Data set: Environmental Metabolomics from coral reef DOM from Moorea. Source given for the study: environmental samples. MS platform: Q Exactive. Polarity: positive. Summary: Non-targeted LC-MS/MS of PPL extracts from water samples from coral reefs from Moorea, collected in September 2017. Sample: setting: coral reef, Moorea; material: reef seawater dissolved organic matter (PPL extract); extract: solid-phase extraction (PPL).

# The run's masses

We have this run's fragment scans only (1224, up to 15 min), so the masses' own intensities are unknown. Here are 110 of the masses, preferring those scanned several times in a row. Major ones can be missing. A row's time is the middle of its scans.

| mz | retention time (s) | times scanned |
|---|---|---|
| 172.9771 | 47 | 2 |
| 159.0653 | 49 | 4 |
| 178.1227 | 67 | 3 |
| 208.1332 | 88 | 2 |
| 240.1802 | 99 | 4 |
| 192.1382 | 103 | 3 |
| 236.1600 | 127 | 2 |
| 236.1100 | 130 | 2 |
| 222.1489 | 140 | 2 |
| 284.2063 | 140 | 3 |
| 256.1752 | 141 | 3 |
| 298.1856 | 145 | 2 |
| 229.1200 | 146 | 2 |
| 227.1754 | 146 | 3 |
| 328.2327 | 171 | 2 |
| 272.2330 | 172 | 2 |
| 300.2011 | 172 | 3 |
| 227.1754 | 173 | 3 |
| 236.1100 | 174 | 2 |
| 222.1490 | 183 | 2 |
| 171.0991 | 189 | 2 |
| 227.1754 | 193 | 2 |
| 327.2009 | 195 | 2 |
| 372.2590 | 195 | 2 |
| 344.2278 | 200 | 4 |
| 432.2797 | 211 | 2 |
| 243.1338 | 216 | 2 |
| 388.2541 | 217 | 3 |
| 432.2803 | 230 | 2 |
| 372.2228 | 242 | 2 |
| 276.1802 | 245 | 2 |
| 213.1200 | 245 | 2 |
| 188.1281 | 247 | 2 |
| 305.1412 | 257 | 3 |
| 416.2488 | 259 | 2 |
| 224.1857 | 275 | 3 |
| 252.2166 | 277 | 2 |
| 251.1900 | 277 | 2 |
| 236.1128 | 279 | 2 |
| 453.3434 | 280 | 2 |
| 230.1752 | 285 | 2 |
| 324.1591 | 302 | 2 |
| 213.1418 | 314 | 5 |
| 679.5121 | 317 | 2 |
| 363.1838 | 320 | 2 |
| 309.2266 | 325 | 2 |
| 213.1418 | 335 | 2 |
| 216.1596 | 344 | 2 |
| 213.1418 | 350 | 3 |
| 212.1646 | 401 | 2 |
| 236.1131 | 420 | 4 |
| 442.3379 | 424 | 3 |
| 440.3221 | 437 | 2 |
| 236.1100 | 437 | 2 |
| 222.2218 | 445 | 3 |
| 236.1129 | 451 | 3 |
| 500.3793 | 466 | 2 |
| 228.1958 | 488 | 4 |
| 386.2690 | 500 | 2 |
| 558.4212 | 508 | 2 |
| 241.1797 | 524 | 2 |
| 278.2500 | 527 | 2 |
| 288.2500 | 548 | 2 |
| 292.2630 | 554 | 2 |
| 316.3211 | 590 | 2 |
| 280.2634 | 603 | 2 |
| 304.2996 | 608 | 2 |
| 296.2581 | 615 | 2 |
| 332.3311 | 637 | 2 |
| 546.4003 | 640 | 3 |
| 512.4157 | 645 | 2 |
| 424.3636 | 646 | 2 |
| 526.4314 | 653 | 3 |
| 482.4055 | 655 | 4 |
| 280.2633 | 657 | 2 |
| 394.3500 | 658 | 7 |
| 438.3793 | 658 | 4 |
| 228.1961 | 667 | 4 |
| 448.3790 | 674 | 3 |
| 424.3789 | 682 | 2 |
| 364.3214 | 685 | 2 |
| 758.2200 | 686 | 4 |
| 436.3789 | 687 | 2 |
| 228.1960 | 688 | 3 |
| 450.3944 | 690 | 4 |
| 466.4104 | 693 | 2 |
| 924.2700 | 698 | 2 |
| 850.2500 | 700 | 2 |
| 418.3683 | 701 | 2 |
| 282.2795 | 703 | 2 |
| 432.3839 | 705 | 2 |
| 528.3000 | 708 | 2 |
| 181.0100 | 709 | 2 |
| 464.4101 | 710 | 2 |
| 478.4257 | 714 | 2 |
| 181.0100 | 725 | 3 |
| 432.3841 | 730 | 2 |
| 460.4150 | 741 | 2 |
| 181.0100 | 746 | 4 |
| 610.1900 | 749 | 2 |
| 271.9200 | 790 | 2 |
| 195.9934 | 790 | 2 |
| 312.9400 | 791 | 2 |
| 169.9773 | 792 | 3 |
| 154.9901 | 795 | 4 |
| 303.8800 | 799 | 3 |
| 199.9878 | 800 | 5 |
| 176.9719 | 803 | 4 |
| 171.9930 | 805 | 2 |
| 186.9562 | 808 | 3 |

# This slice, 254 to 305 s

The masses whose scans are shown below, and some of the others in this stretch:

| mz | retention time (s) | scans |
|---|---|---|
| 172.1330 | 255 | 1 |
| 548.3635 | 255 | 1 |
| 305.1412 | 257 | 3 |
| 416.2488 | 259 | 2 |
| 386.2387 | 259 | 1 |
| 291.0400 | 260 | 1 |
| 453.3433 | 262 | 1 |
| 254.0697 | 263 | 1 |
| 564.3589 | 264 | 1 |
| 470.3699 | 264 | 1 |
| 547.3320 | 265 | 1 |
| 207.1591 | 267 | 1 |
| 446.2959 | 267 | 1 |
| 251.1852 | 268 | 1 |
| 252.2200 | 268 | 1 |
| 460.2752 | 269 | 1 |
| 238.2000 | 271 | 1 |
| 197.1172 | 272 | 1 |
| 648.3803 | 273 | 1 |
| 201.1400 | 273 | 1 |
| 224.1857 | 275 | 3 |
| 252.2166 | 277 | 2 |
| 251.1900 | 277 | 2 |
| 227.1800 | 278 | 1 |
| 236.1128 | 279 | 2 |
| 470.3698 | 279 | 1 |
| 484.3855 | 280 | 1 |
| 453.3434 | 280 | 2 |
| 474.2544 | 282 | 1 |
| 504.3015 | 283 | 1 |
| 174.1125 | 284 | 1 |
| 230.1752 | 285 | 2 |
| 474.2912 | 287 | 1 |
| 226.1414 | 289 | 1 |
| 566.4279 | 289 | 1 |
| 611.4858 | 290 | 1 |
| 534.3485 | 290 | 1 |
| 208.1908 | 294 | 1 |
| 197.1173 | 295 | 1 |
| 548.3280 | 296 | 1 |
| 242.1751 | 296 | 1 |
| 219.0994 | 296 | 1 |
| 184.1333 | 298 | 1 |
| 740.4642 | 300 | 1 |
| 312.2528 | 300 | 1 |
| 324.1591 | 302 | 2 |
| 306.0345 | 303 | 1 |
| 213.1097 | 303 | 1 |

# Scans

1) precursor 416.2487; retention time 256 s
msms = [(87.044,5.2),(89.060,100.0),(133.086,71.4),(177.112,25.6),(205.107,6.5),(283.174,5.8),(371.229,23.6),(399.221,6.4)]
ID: Ion C17H38NO10+, likely [M+NH4]+ of C17H34O10; structure open. Estimated probability 0.93.
Peak formulas, by exact mass:
371.229: C16H35O9+ loss of CH3NO
205.107: C9H17O5+
177.112: C8H17O4+
133.086: C6H13O3+
89.060: C4H9O2+
87.044: C4H7O2+
Chance of each structure for C17H34O10 [M+NH4]+:
O=COCCOCCOCCOCCOCCOCCOCCOCCO (in silico), p=20%
not listed, p=80%

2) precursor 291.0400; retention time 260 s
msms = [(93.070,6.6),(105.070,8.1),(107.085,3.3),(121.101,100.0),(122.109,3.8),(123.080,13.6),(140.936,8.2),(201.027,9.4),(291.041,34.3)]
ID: Fragments with one fitting formula: 105.070 C8H9+, 93.070 C7H9+.

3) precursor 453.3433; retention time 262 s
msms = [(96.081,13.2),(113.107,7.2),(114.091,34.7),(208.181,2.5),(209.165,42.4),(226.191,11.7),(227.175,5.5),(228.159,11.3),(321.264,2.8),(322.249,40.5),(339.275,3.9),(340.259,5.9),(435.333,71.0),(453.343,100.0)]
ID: The ion is C24H45N4O4+. Estimated probability 0.99. Class: Lactams.
Peak formulas, by exact mass:
453.343: C24H45N4O4+ precursor
435.333: C24H43N4O3+ loss of H2O
340.259: C18H34N3O3+
339.275: C18H35N4O2+
322.249: C18H32N3O2+
228.159: C12H22NO3+
227.175: C12H23N2O2+
226.191: C12H24N3O+
209.165: C12H21N2O+
114.091: C6H12NO+
113.107: C6H13N2+
96.081: C6H10N+

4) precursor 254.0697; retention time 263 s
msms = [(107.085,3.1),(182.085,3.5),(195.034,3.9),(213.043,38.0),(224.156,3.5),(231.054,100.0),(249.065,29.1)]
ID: Likely metal adduct ion. Estimated probability 0.73.

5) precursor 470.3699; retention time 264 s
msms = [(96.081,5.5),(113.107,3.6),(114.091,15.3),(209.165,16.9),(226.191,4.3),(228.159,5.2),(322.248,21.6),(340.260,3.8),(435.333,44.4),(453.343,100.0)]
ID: Tentatively O=C1CCCCCNC(=O)CCCCCNC(=O)CCCCCNC(=O)CCCCCN1 (C24H44N4O4, [M+NH4]+). Estimated probability 0.63.
Peak formulas, by exact mass:
453.343: C24H45N4O4+ loss of NH3
435.333: C24H43N4O3+ loss of H2O + NH3
322.248: C18H32N3O2+
228.159: C12H22NO3+
226.191: C12H24N3O+
209.165: C12H21N2O+
114.091: C6H12NO+
96.081: C6H10N+
Chance of each structure for C24H44N4O4 [M+NH4]+:
O=C1CCCCCNC(=O)CCCCCNC(=O)CCCCCNC(=O)CCCCCN1, p=63%
not listed, p=37%

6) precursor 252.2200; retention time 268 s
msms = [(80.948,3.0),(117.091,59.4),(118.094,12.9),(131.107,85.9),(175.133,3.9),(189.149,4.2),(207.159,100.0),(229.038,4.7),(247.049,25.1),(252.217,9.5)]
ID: Unknown.

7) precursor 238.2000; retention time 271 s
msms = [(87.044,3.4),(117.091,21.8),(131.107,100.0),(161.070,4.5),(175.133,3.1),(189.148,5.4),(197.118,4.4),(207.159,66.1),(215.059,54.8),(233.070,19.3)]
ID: Unknown.

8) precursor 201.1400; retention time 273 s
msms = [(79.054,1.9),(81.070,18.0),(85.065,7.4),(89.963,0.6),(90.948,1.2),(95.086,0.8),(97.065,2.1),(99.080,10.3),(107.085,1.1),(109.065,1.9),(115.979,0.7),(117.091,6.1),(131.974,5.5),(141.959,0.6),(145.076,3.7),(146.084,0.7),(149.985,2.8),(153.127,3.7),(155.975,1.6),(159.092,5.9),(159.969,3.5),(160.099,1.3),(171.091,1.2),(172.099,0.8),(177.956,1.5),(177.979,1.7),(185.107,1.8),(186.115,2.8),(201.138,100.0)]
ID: Fragments with one fitting formula: 171.091 C11H11N2+, 159.092 C10H11N2+, 145.076 C9H9N2+, 107.085 C8H11+, 81.070 C6H9+, 79.054 C6H7+.

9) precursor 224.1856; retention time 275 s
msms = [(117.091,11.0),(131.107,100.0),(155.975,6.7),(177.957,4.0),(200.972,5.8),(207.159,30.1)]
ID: Ion C10H26NO4+, likely [M+NH4]+ of C10H22O4; structure open. Estimated probability 0.98. Class: Organooxygen compounds.
Peak formulas, by exact mass:
207.159: C10H23O4+ loss of NH3
131.107: C7H15O2+
117.091: C6H13O2+
Chance of each structure for C10H22O4 [M+NH4]+:
COCC(C)OCC(C)OCC(C)O, p=14%
3-[3-(3-methoxypropoxy)propoxy]propan-1-ol, COCCCOCCCOCCCO, p=5%
not listed, p=81%

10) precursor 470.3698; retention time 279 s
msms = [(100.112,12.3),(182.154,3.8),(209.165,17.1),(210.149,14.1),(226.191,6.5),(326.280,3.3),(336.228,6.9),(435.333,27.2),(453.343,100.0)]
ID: Tentatively O=C1CCCCC(=O)NCCCCCCNC(=O)CCCCC(=O)NCCCCCCN1 (C24H44N4O4, [M+NH4]+). Estimated probability 0.68.
Peak formulas, by exact mass:
453.343: C24H45N4O4+ loss of NH3
435.333: C24H43N4O3+ loss of H2O + NH3
226.191: C12H24N3O+
210.149: C12H20NO2+
209.165: C12H21N2O+
100.112: C6H14N+
Chance of each structure for C24H44N4O4 [M+NH4]+:
O=C1CCCCC(=O)NCCCCCCNC(=O)CCCCC(=O)NCCCCCCN1, p=68%
not listed, p=32%

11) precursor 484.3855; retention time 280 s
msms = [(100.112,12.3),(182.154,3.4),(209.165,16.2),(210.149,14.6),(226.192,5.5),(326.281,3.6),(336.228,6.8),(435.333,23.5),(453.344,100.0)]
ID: Mass differences fit CH5N to 453.344. Fragments with one fitting formula: 100.112 C6H14N+.

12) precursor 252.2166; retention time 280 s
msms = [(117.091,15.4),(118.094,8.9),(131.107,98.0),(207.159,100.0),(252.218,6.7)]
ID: Ion C12H30NO4+, likely [M+NH4]+ of C12H26O4; structure open. Estimated probability 0.91. Class: Organooxygen compounds.
Peak formulas, by exact mass:
252.218: C12H30NO4+ precursor
207.159: C10H23O4+ loss of C2H7N
131.107: C7H15O2+
117.091: C6H13O2+

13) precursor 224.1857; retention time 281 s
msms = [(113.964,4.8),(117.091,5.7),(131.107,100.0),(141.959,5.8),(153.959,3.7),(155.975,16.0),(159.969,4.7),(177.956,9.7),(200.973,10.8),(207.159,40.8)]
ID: Ion C10H26NO4+, likely [M+NH4]+ of C10H22O4; structure open. Estimated probability 0.98. Class: Organooxygen compounds.
Peak formulas, by exact mass:
207.159: C10H23O4+ loss of NH3
131.107: C7H15O2+
117.091: C6H13O2+
Chance of each structure for C10H22O4 [M+NH4]+:
COCC(C)OCC(C)OCC(C)O, p=14%
3-[3-(3-methoxypropoxy)propoxy]propan-1-ol, COCCCOCCCOCCCO, p=5%
not listed, p=81%

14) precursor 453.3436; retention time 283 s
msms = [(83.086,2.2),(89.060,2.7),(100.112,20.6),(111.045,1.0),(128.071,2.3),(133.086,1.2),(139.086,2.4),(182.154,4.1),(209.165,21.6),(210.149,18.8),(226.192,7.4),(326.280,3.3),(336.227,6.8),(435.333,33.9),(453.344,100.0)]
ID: Appears at about the same time as scan 10, and the two masses fit one molecule, C24H44N4O4, as [M+NH4]+ there and [M+H]+ here. That would make the ion C24H45N4O4+.
Peak formulas, by exact mass:
453.344: C24H45N4O4+ precursor
435.333: C24H43N4O3+ loss of H2O
336.227: C18H30N3O3+
326.280: C18H36N3O2+
226.192: C12H24N3O+
210.149: C12H20NO2+
209.165: C12H21N2O+
182.154: C11H20NO+
139.086: C7H11N2O+
128.071: C6H10NO2+
100.112: C6H14N+
83.086: C6H11+

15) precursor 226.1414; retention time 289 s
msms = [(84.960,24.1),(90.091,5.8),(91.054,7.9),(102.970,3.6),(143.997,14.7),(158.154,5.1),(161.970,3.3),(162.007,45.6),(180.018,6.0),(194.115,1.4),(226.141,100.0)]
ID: Fragments with one fitting formula: 158.154 C9H20NO+, 90.091 C4H12NO+.

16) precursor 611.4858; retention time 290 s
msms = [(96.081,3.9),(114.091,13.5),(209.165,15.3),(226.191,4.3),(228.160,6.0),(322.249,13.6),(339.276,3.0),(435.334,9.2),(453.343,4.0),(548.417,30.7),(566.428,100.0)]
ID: Mass differences fit C2H7N to 566.428. Fragments with one fitting formula: 114.091 C6H12NO+.

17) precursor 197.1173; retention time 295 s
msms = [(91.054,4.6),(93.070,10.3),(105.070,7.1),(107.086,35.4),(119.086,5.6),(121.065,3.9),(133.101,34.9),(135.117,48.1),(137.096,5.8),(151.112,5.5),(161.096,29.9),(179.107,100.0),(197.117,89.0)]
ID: Neutral formula C11H16O3 ([M+H]+); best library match Loliolide, SMILES CC1(C)CC(O)CC2(C)OC(=O)C=C12. (Organoheterocyclic compounds / Benzofurans).
Peak formulas, by exact mass:
197.117: C11H17O3+ precursor
179.107: C11H15O2+ loss of H2O
161.096: C11H13O+ loss of 2 H2O
151.112: C10H15O+ loss of CH2O2
137.096: C9H13O+ loss of C2H4O2
135.117: C10H15+ loss of CH2O3
133.101: C10H13+ loss of CH2O2 + H2O
121.065: C8H9O+ loss of C3H8O2
119.086: C9H11+ loss of C2H6O3
107.086: C8H11+ loss of C3H6O3
105.070: C8H9+ loss of C3H8O3
93.070: C7H9+
91.054: C7H7+

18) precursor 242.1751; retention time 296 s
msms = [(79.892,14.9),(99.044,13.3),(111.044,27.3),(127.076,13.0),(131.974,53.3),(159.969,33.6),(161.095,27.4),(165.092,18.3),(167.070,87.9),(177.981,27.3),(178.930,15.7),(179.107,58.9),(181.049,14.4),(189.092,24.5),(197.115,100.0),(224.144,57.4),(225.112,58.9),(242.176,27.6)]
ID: Tentative composition C13H24NO3+. Another ion of the same compound would help confirm this. Much of the strong signal is not assigned to this ion.

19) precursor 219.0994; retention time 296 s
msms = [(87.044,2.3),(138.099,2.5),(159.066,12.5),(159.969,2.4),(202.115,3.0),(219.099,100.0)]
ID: Elutes with scan 17, and the two masses fit one molecule, C11H16O3, as [M+H]+ there and [M+Na]+ here. So this ion is probably C11H16NaO3+.

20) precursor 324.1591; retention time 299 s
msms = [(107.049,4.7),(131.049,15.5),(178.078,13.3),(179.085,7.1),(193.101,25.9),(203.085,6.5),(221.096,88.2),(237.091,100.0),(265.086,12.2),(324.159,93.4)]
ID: The ion is C20H22NO3+. Estimated probability 1.00.
Peak formulas, by exact mass:
324.159: C20H22NO3+ precursor
265.086: C17H13O3+ loss of C3H9N
237.091: C16H13O2+ loss of C4H9NO
221.096: C16H13O+
203.085: C16H11+
193.101: C15H13+
179.085: C14H11+
178.078: C14H10+•
131.049: C9H7O+
107.049: C7H7O+

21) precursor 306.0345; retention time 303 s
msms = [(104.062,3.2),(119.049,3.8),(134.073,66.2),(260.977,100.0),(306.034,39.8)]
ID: Mass differences fit C2H7N to 260.977. Ranked ion formulas (unconfirmed): C8H14NNaO8P+, score 0.70; C15H13ClNO2S+, score 0.21. The first would be C8H14NO8P as [M+Na]+.

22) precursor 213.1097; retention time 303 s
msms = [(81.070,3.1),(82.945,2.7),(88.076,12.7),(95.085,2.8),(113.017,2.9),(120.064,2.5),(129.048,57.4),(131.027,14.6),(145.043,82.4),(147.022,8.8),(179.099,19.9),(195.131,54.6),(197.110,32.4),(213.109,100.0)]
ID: Tentative composition C9H18NaO4+. Another ion of the same compound would help confirm this.

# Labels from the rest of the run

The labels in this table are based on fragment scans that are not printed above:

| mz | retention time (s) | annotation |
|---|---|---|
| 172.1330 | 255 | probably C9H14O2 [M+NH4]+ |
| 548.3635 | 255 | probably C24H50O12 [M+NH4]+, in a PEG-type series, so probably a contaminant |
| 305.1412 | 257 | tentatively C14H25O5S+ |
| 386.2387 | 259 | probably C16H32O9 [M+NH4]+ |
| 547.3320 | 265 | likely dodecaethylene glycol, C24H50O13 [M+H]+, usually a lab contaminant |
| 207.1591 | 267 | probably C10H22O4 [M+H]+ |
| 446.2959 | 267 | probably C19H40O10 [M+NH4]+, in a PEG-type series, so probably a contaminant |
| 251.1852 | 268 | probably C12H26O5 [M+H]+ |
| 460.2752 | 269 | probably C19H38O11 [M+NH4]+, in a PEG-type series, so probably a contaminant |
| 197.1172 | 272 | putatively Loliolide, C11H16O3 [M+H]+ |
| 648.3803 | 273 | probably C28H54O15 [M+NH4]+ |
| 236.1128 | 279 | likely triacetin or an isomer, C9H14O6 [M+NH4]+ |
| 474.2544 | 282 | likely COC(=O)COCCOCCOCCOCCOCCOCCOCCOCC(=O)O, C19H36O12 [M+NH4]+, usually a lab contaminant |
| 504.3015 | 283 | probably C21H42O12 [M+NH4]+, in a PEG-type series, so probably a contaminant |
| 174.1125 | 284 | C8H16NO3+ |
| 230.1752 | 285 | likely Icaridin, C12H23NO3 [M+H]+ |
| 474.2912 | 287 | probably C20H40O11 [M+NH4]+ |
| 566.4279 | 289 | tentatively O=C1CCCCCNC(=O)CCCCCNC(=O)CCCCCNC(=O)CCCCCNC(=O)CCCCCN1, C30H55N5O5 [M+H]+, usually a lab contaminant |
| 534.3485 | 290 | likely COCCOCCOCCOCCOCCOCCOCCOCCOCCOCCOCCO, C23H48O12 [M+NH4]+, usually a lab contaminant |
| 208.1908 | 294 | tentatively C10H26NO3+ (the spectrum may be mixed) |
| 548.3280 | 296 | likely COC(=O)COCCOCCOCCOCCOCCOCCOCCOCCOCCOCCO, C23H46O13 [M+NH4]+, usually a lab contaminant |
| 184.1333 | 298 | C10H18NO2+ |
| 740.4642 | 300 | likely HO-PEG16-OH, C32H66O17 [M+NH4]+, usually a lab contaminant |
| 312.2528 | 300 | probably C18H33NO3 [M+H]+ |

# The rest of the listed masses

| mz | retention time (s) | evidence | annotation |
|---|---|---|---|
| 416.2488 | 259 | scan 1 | probably C17H34O10 [M+NH4]+, in a PEG-type series, so probably a contaminant |
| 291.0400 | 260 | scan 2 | no label |
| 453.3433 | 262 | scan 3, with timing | probably [M+H]+ of the molecule that gives 470.3699 (tentatively O=C1CCCCCNC(=O)CCCCCNC(=O)CCCCCNC(=O)CCCCCN1), usually a lab contaminant |
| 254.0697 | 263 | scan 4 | probably a metal adduct ion |
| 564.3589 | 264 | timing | probably [M+NH4]+ of the molecule that gives 547.3320 (likely dodecaethylene glycol), usually a lab contaminant |
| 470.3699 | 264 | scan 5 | tentatively O=C1CCCCCNC(=O)CCCCCNC(=O)CCCCCNC(=O)CCCCCN1, C24H44N4O4 [M+NH4]+, usually a lab contaminant |
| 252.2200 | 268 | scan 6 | no label |
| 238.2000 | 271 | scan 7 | no label |
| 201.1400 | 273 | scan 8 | no label |
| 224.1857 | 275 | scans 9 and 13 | probably C10H22O4 [M+NH4]+ |
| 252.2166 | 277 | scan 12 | probably C12H26O4 [M+NH4]+ |
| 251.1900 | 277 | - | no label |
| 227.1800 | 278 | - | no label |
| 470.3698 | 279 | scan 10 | tentatively O=C1CCCCC(=O)NCCCCCCNC(=O)CCCCC(=O)NCCCCCCN1, C24H44N4O4 [M+NH4]+, usually a lab contaminant |
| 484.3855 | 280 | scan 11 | no label |
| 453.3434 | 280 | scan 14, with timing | probably [M+H]+ of the molecule that gives 470.3698 (tentatively O=C1CCCCC(=O)NCCCCCCNC(=O)CCCCC(=O)NCCCCCCN1), usually a lab contaminant |
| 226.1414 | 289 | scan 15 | no label |
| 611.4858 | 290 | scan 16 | no label |
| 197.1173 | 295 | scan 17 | putatively Loliolide, C11H16O3 [M+H]+ |
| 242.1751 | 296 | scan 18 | tentatively C13H24NO3+ (the spectrum may be mixed) |
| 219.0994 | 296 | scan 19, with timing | probably [M+Na]+ of the molecule that gives 197.1173 (putatively Loliolide) |
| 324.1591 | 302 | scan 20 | C20H22NO3+ |
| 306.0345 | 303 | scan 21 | no label |
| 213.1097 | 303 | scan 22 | tentatively C9H18NaO4+ |

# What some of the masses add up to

- At 264 s, 2 masses probably come from one molecule, tentatively O=C1CCCCCNC(=O)CCCCCNC(=O)CCCCCNC(=O)CCCCCN1 (C24H44N4O4), usually a lab contaminant: 470.3699 [M+NH4]+ and 453.3433 [M+H]+.
- At 265 s, 2 masses probably come from one molecule, likely dodecaethylene glycol (C24H50O13), usually a lab contaminant: 547.3320 [M+H]+ and 564.3589 [M+NH4]+.
- At 279 s, 2 masses probably come from one molecule, tentatively O=C1CCCCC(=O)NCCCCCCNC(=O)CCCCC(=O)NCCCCCCN1 (C24H44N4O4), usually a lab contaminant: 470.3698 [M+NH4]+ and 453.3434 [M+H]+.
- At 295 s, 2 masses probably come from one molecule, putatively Loliolide (C11H16O3): 197.1173 [M+H]+ and 219.0994 [M+Na]+.